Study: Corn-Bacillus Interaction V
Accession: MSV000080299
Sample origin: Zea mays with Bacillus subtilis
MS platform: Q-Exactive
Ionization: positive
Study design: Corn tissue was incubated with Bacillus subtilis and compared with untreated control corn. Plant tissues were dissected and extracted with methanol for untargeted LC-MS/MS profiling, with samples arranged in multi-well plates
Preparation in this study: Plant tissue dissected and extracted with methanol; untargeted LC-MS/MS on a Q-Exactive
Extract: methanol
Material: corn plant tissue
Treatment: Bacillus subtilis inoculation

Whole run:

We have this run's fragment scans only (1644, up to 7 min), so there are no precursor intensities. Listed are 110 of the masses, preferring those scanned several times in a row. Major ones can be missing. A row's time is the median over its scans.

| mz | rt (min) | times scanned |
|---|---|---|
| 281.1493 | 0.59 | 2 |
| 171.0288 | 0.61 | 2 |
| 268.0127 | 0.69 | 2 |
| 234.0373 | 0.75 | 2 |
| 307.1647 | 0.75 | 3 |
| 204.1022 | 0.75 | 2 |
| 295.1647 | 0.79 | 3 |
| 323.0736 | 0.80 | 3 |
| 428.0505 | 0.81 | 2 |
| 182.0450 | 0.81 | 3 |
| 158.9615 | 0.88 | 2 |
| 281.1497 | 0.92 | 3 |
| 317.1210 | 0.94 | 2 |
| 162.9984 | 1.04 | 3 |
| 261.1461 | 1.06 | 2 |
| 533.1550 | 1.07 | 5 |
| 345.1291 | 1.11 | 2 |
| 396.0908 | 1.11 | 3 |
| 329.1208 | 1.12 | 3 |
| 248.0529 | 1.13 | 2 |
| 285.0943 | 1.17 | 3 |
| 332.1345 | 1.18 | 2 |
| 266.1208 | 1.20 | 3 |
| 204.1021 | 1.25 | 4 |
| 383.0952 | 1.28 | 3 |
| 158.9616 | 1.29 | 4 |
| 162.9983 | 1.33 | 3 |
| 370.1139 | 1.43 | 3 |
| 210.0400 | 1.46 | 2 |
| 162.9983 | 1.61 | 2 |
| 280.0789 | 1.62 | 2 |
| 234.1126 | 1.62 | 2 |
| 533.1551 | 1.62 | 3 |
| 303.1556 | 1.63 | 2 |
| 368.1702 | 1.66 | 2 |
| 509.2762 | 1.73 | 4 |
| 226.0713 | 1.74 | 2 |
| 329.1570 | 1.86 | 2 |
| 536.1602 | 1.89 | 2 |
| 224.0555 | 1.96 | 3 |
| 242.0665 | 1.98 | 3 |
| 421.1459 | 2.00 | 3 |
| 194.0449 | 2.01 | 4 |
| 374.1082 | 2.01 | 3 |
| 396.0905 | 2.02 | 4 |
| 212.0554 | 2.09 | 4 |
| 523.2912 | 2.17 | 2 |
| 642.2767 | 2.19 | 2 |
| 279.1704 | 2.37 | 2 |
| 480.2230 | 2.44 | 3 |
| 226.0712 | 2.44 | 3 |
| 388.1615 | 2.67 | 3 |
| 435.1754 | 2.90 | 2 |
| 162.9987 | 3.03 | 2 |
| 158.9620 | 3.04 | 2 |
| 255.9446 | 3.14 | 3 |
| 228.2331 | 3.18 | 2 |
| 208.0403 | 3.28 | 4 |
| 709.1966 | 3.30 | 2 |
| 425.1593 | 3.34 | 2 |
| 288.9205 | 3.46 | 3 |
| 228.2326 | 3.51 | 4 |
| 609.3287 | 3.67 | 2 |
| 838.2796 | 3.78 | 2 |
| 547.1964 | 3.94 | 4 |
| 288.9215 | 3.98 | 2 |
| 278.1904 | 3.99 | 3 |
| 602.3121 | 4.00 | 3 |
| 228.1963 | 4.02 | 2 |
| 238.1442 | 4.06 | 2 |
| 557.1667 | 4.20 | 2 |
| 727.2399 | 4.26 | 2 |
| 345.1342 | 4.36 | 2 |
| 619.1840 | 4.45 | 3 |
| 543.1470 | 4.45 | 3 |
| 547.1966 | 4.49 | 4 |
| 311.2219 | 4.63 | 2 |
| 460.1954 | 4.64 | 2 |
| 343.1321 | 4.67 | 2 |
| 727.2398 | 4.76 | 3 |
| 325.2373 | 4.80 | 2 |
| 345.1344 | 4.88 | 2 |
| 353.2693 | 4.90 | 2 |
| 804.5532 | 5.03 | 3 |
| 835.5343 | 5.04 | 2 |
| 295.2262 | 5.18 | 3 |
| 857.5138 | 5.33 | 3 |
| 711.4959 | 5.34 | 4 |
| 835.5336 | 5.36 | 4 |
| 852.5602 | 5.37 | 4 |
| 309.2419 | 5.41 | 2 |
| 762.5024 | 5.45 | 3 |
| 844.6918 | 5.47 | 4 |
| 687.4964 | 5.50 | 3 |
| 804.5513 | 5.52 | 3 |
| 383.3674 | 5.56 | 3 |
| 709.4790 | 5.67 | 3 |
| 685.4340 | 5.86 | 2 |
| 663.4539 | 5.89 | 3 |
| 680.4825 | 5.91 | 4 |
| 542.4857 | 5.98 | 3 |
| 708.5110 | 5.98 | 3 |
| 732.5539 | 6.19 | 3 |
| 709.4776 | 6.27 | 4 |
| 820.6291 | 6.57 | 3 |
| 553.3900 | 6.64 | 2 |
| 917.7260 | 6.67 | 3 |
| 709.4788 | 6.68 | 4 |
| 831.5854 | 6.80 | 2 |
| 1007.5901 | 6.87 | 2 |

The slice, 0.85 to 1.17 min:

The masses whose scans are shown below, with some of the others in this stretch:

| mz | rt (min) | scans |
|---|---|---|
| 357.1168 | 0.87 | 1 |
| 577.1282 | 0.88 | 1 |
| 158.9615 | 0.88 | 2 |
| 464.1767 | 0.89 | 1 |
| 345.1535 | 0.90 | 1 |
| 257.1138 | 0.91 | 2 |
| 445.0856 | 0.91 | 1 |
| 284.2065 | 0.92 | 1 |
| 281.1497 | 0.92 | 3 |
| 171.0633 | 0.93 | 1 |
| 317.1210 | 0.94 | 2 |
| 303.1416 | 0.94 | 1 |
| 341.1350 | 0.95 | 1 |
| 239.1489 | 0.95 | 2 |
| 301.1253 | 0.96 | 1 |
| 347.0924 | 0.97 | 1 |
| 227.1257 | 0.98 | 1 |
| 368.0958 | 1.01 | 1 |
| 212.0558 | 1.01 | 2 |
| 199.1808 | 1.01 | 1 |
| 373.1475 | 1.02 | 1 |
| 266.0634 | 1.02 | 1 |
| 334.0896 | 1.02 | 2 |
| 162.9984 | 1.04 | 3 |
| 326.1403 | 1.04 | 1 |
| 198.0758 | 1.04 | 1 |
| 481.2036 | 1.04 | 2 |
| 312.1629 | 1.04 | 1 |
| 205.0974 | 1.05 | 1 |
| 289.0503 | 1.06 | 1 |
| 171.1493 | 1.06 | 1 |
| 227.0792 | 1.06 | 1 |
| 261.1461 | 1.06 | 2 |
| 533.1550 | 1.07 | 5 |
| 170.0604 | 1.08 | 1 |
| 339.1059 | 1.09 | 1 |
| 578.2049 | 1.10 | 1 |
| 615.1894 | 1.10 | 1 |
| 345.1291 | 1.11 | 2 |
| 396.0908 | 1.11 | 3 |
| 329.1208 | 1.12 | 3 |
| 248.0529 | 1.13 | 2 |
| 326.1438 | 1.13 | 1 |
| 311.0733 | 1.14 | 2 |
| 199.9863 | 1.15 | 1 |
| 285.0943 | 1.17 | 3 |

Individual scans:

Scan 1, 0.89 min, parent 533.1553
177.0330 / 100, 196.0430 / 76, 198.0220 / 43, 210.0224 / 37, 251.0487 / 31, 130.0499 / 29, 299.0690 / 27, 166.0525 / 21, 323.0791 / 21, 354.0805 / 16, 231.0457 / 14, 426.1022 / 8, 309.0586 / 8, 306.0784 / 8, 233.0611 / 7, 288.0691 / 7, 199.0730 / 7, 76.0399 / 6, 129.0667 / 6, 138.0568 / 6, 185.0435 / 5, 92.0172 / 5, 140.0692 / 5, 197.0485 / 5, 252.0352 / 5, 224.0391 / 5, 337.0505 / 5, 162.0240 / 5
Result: Likely formula C20H28N4O11S ([M+H]+, ion C20H29N4O11S+). Confidence 0.80.
Assigned peaks:
426.1022 = C18H20NO11+
299.0690 = C12H15N2O5S+
252.0352 = C7H10NO9+
231.0457 = C4H11N2O9+
210.0224 = C9H8NO3S+
198.0220 = C8H8NO3S+
196.0430 = C9H10NO2S+
130.0499 = C5H8NO3+
129.0667 = C5H9N2O2+
92.0172 = C2H6NOS+
76.0399 = C2H6NO2+

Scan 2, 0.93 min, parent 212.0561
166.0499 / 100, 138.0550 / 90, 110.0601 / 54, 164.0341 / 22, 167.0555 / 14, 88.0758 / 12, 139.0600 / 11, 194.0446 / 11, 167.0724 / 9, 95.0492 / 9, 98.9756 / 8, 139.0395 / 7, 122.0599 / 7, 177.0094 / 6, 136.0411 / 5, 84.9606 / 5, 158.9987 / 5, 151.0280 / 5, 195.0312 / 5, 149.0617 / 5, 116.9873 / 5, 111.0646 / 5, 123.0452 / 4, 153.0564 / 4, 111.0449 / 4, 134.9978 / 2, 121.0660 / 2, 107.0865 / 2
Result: [M+H]+ of C9H9NO5, probably DIMBOA, COc1ccc2c(c1)OC(O)C(=O)N2O. Confidence 0.78.
Assigned peaks:
194.0446 = C9H8NO4+ loss of H2O
166.0499 = C8H8NO3+ loss of CH2O2
164.0341 = C8H6NO3+ loss of CH4O2
139.0395 = C7H7O3+ loss of C2H3NO2
138.0550 = C7H8NO2+ loss of C2H2O3
122.0599 = C7H8NO+ loss of C2H2O4
110.0601 = C6H8NO+
95.0492 = C6H7O+
Candidates for C9H9NO5 [M+H]+, with the chance of each:
0.78 DIMBOA, COc1ccc2c(c1)OC(O)C(=O)N2O
0.22 other

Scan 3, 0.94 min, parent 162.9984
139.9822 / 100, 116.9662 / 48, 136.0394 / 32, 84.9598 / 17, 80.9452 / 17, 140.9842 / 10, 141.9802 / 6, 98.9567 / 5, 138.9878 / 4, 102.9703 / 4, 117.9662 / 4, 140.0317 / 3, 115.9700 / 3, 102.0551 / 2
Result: Likely inorganic or metal-containing ion. Confidence 0.80.

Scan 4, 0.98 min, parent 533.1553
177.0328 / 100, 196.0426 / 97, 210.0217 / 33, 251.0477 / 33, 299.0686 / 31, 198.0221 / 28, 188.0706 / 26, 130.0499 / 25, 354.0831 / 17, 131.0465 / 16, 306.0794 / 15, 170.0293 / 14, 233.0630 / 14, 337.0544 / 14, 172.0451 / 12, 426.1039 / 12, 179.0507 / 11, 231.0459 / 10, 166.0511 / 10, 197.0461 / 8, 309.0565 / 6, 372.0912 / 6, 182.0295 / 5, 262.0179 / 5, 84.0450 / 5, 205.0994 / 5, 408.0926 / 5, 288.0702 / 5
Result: Likely formula C20H28N4O11S ([M+H]+, ion C20H29N4O11S+). Confidence 0.80. Class: Carboxylic acids and derivatives.
Assigned peaks:
426.1039 = C18H20NO11+
408.0926 = C18H18NO10+
299.0686 = C12H15N2O5S+
231.0459 = C4H11N2O9+
210.0217 = C9H8NO3S+
198.0221 = C8H8NO3S+
196.0426 = C9H10NO2S+
188.0706 = C11H10NO2+
182.0295 = C4H8NO7+
179.0507 = C8H9N3S+•
172.0451 = C3H10NO7+
170.0293 = C3H8NO7+
130.0499 = C5H8NO3+
84.0450 = C4H6NO+

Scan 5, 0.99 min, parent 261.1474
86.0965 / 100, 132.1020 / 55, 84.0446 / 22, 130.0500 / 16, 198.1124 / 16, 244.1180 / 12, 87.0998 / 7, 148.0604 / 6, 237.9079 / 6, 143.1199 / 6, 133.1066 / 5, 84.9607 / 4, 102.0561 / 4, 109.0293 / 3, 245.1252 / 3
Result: Likely formula C11H20N2O5 ([M+H]+, ion C11H21N2O5+). Confidence 0.78.
Assigned peaks:
244.1180 = C11H18NO5+ loss of NH3
198.1124 = C10H16NO3+ loss of CH5NO2
148.0604 = C5H10NO4+
132.1020 = C6H14NO2+
130.0500 = C5H8NO3+
86.0965 = C5H12N+
84.0446 = C4H6NO+
Candidates for C11H20N2O5 [M+H]+, with the chance of each:
0.15 gamma-Glutamylleucine, CC(C)CC(NC(=O)CCC(N)C(=O)O)C(=O)O
0.08 gamma-Glu-Ile, CCC(C)C(NC(=O)CCC(N)C(=O)O)C(=O)O
0.77 other

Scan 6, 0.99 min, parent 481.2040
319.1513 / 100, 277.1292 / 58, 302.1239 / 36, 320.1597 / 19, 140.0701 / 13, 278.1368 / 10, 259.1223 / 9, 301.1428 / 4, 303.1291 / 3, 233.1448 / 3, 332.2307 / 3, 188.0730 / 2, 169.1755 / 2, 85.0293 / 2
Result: Mass differences fit C6H10O5 to 319.1513. Tentative formulas, best first: C19H33N2O12+ 0.23.

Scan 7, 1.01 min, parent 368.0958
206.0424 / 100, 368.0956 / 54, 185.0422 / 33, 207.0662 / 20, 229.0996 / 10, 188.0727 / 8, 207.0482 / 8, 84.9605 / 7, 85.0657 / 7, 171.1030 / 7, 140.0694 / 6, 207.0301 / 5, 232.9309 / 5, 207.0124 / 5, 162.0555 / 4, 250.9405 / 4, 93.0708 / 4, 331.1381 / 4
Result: Mass differences fit C6H10O5 to 206.0424. Small ions: 85.0657 C5H9O+.

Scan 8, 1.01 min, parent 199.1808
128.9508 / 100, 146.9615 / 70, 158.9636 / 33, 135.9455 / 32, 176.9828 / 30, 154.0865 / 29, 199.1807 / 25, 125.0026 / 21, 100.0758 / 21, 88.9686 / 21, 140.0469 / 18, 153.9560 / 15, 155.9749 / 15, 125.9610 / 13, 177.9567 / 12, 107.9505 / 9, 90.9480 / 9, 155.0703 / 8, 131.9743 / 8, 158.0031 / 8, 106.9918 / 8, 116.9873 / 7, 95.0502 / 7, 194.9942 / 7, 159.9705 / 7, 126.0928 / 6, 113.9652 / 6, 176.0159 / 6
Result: Tentative composition C11H23N2O+. This spectrum alone may not be enough to confirm it. Much of the strong signal is not assigned to this ion.

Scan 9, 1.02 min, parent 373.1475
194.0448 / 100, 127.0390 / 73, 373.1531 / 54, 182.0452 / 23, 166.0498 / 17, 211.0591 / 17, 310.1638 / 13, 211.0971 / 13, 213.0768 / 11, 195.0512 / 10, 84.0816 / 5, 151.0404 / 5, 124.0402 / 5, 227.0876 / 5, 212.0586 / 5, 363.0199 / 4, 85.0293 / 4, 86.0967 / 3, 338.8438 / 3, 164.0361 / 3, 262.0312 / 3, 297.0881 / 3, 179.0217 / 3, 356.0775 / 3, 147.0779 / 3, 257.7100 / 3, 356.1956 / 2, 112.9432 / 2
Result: Small ions: 124.0402 C6H6NO2+, 84.0816 C5H10N+.

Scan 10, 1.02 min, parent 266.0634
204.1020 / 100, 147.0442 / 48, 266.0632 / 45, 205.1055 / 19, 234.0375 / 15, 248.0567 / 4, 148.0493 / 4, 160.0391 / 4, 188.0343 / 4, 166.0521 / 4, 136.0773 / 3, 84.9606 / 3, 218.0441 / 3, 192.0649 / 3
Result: Tentative composition C10H13NNaO6+. This ion alone may not settle the call. Much of the strong signal is not assigned to this ion.

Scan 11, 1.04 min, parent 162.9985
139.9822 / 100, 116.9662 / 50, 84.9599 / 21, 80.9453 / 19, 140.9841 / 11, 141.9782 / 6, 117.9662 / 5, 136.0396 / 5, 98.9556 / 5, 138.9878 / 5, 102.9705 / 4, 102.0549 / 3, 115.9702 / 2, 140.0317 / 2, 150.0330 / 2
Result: Likely inorganic or metal-containing ion. Confidence 0.80.

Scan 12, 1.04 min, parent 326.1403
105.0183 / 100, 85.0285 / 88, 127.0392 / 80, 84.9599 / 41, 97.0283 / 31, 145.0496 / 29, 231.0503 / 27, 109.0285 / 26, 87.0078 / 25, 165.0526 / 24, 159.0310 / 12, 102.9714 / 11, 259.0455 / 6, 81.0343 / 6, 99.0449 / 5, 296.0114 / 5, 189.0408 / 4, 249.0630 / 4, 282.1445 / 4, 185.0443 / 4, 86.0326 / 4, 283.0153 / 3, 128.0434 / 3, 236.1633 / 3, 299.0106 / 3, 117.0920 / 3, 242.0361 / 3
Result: Small ions: 127.0392 C6H7O3+, 105.0183 C3H5O4+, 99.0449 C5H7O2+, 87.0078 C3H3O3+, 85.0285 C4H5O2+, 81.0343 C5H5O+. Tentative formulas, best first: C19H20NO4+ 0.24.

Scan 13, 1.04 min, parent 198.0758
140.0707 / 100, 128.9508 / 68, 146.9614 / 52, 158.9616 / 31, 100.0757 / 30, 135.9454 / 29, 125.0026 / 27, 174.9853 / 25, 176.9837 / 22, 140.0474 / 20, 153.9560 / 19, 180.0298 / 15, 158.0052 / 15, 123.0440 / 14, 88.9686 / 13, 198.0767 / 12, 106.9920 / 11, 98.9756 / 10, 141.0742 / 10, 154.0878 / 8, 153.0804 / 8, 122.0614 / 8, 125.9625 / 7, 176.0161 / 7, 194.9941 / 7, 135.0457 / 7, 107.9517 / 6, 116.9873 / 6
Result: Tentative composition C9H12NO4+. This scan alone may not settle the call. Much of the strong signal is not assigned to this ion.

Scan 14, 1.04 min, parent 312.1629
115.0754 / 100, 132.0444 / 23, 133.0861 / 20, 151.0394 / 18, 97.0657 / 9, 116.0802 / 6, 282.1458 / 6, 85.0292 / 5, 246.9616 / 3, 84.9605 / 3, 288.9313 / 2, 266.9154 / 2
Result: Tentative formulas, best first: C16H26NO3S+ 0.74. The first would be C16H25NO3S as [M+H]+. Under C16H26NO3S+: fragments: 151.0394 C8H7O3+, 132.0444 C8H6NO+, 115.0754 C6H11O2+, 97.0657 C6H9O+, 85.0292 C4H5O2+.

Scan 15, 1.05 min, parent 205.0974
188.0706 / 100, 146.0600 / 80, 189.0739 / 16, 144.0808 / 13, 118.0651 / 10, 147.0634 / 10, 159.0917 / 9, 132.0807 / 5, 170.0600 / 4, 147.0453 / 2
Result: Level 2: Tryptophan | C11H12N2O2 | [M+H]+ | NC(Cc1c[nH]c2ccccc12)C(=O)O Alternative with the same formula: O=C(O)CNCc1c[nH]c2ccccc12.
Assigned peaks:
188.0706 = C11H10NO2+ loss of NH3
170.0600 = C11H8NO+ loss of H2O + NH3
159.0917 = C10H11N2+ loss of CH2O2
146.0600 = C9H8NO+ loss of C2H5NO
144.0808 = C10H10N+ loss of CH3NO2
132.0807 = C9H10N+ loss of C2H3NO2
118.0651 = C8H8N+ loss of C3H5NO2

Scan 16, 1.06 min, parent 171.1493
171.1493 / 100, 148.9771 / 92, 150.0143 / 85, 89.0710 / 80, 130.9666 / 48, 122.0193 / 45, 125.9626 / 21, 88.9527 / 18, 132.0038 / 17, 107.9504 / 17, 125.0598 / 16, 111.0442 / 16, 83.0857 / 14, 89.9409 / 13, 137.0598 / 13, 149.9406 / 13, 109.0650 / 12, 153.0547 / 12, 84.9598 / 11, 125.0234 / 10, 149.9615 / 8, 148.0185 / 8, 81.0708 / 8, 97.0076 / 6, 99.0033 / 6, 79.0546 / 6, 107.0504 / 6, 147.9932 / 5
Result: Tentative composition C9H19N2O+. This scan alone may not settle the call. Much of the strong signal is not assigned to this ion.

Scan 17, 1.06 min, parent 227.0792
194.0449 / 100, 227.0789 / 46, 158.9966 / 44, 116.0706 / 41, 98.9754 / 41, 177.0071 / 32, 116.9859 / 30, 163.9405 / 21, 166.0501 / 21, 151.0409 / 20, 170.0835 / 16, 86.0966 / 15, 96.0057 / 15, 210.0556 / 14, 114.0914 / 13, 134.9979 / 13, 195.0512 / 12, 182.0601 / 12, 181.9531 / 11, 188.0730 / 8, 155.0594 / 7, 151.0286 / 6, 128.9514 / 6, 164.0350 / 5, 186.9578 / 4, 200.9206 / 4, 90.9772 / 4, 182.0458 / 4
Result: Elutes with scan 15, and the two masses fit one molecule, C11H12N2O2, as [M+H]+ there and [M+Na]+ here. That would make the ion C11H12N2NaO2+.

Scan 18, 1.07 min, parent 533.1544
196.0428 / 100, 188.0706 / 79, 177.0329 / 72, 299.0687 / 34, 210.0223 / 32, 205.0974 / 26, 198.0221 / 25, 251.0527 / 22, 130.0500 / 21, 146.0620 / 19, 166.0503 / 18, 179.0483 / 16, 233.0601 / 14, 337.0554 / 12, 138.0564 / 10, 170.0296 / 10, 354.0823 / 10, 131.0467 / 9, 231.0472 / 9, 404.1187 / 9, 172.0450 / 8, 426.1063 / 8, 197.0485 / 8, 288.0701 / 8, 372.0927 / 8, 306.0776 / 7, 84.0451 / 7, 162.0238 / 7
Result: Likely formula C20H28N4O11S ([M+H]+, ion C20H29N4O11S+). This scan alone may not settle the call. Confidence 0.75.
Assigned peaks:
426.1063 = C15H24NO11S+
404.1187 = C16H22NO11+
372.0927 = C15H18NO10+
299.0687 = C12H15N2O5S+
251.0527 = C16H11OS+
210.0223 = C9H8NO3S+
205.0974 = C11H13N2O2+
198.0221 = C8H8NO3S+
196.0428 = C9H10NO2S+
188.0706 = C11H10NO2+
172.0450 = C3H10NO7+
170.0296 = C3H8NO7+
166.0503 = C8H8NO3+
130.0500 = C5H8NO3+
84.0451 = C4H6NO+

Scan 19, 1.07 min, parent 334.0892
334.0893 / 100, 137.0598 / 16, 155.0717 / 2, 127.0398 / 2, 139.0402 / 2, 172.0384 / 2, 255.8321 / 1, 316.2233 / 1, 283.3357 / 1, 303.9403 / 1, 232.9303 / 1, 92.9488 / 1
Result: Tentative composition C14H17NNaO7+. This ion alone may not settle the call. Confidence 0.57.
Assigned peaks:
334.0893 = C14H17NNaO7+ precursor
172.0384 = C10H6NO2+
139.0402 = C8H6NNa+•
137.0598 = C8H9O2+
127.0398 = C6H7O3+

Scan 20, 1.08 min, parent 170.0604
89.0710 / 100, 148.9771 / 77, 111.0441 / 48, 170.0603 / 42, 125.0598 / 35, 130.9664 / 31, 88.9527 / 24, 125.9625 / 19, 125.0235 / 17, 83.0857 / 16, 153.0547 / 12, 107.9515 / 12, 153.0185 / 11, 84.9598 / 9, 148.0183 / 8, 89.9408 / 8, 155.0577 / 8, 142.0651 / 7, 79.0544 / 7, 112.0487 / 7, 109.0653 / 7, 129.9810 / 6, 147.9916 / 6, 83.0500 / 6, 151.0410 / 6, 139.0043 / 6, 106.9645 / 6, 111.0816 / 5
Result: Tentative composition C11H8NO+. This ion alone may not settle the call. Much of the strong signal is not assigned to this ion.

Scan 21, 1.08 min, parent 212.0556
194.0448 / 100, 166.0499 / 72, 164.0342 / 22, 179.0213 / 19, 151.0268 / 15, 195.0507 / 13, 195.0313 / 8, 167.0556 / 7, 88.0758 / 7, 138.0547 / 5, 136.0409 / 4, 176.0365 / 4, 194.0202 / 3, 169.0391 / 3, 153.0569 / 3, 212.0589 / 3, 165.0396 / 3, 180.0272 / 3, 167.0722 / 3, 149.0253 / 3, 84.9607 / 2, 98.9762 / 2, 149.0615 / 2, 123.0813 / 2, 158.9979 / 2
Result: [M+H]+ of C9H9NO5, probably DIMBOA, COc1ccc2c(c1)OC(O)C(=O)N2O. Confidence 0.79.
Assigned peaks:
194.0448 = C9H8NO4+ loss of H2O
179.0213 = C8H5NO4+•
166.0499 = C8H8NO3+ loss of CH2O2
164.0342 = C8H6NO3+ loss of CH4O2
151.0268 = C7H5NO3+•
138.0547 = C7H8NO2+ loss of C2H2O3
Candidates for C9H9NO5 [M+H]+, with the chance of each:
0.79 DIMBOA, COc1ccc2c(c1)OC(O)C(=O)N2O
0.21 other

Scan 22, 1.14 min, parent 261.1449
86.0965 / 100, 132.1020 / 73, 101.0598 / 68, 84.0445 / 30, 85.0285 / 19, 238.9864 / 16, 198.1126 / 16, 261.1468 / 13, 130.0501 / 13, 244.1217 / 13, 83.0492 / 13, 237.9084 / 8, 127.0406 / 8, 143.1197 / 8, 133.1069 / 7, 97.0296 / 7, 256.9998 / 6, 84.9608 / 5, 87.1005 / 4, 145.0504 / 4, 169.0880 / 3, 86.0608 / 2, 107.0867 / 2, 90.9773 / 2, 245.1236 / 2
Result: Level 3: C11H20N2O5 | [M+H]+ | gamma-Glutamylleucine or isomer | CC(C)CC(NC(=O)CCC(N)C(=O)O)C(=O)O.
Assigned peaks:
261.1468 = C11H21N2O5+ precursor
198.1126 = C10H16NO3+ loss of CH5NO2
132.1020 = C6H14NO2+
130.0501 = C5H8NO3+
86.0965 = C5H12N+
86.0608 = C4H8NO+
84.0445 = C4H6NO+

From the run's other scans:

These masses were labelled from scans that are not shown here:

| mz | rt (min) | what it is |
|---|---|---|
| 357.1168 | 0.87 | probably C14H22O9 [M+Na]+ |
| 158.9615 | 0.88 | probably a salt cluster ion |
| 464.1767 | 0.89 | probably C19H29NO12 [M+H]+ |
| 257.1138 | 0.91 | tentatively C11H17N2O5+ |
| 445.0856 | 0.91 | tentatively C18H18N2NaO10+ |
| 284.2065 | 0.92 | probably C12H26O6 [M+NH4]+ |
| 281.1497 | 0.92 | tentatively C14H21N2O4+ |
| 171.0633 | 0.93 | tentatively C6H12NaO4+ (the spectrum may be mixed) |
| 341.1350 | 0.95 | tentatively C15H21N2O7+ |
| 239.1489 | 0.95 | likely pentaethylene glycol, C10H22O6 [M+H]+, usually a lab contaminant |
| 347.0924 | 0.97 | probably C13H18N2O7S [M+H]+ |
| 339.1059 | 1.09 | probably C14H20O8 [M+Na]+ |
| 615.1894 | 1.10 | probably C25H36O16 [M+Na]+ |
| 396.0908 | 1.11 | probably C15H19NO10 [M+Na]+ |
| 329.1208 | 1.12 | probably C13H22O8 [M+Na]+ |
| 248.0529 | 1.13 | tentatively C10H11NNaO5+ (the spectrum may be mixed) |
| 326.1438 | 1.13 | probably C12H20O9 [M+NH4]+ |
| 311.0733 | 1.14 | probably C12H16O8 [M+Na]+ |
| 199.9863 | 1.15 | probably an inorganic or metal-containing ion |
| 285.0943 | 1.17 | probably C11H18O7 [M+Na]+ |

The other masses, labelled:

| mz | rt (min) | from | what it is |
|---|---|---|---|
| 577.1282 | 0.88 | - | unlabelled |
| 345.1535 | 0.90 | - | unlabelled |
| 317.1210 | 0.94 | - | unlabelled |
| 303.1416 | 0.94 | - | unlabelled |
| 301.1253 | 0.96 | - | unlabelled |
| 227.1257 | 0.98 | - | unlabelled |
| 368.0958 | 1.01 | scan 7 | unlabelled |
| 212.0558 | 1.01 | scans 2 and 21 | likely DIMBOA, C9H9NO5 [M+H]+ |
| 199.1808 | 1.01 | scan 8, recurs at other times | tentatively C11H23N2O+ (the spectrum may be mixed) (perhaps background, or a peak's tail) |
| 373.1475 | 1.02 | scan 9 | unlabelled |
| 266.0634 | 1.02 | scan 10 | tentatively C10H13NNaO6+ (the spectrum may be mixed) |
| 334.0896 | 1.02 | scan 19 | tentatively C14H17NNaO7+ |
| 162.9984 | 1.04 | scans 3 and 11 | probably an inorganic or metal-containing ion |
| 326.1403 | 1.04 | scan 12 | unlabelled |
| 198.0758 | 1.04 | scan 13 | tentatively C9H12NO4+ (the spectrum may be mixed) |
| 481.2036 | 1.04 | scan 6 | unlabelled |
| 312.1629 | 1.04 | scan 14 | unlabelled |
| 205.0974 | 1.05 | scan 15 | putatively Tryptophan or an isomer, C11H12N2O2 [M+H]+ |
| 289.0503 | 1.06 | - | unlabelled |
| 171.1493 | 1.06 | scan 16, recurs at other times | tentatively C9H19N2O+ (the spectrum may be mixed) (perhaps background, or a peak's tail) |
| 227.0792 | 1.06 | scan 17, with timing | probably [M+Na]+ of the molecule that gives 205.0974 (putatively Tryptophan or an isomer) |
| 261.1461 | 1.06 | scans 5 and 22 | tentatively gamma-Glutamylleucine or an isomer, C11H20N2O5 [M+H]+ |
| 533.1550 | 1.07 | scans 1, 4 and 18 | probably C20H28N4O11S [M+H]+ |
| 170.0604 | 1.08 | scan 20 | tentatively C11H8NO+ (the spectrum may be mixed) |
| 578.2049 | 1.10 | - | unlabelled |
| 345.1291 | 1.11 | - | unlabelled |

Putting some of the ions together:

- At 1.05 min, 2 masses probably come from one molecule, putatively Tryptophan or an isomer (C11H12N2O2): 205.0974 [M+H]+ and 227.0792 [M+Na]+.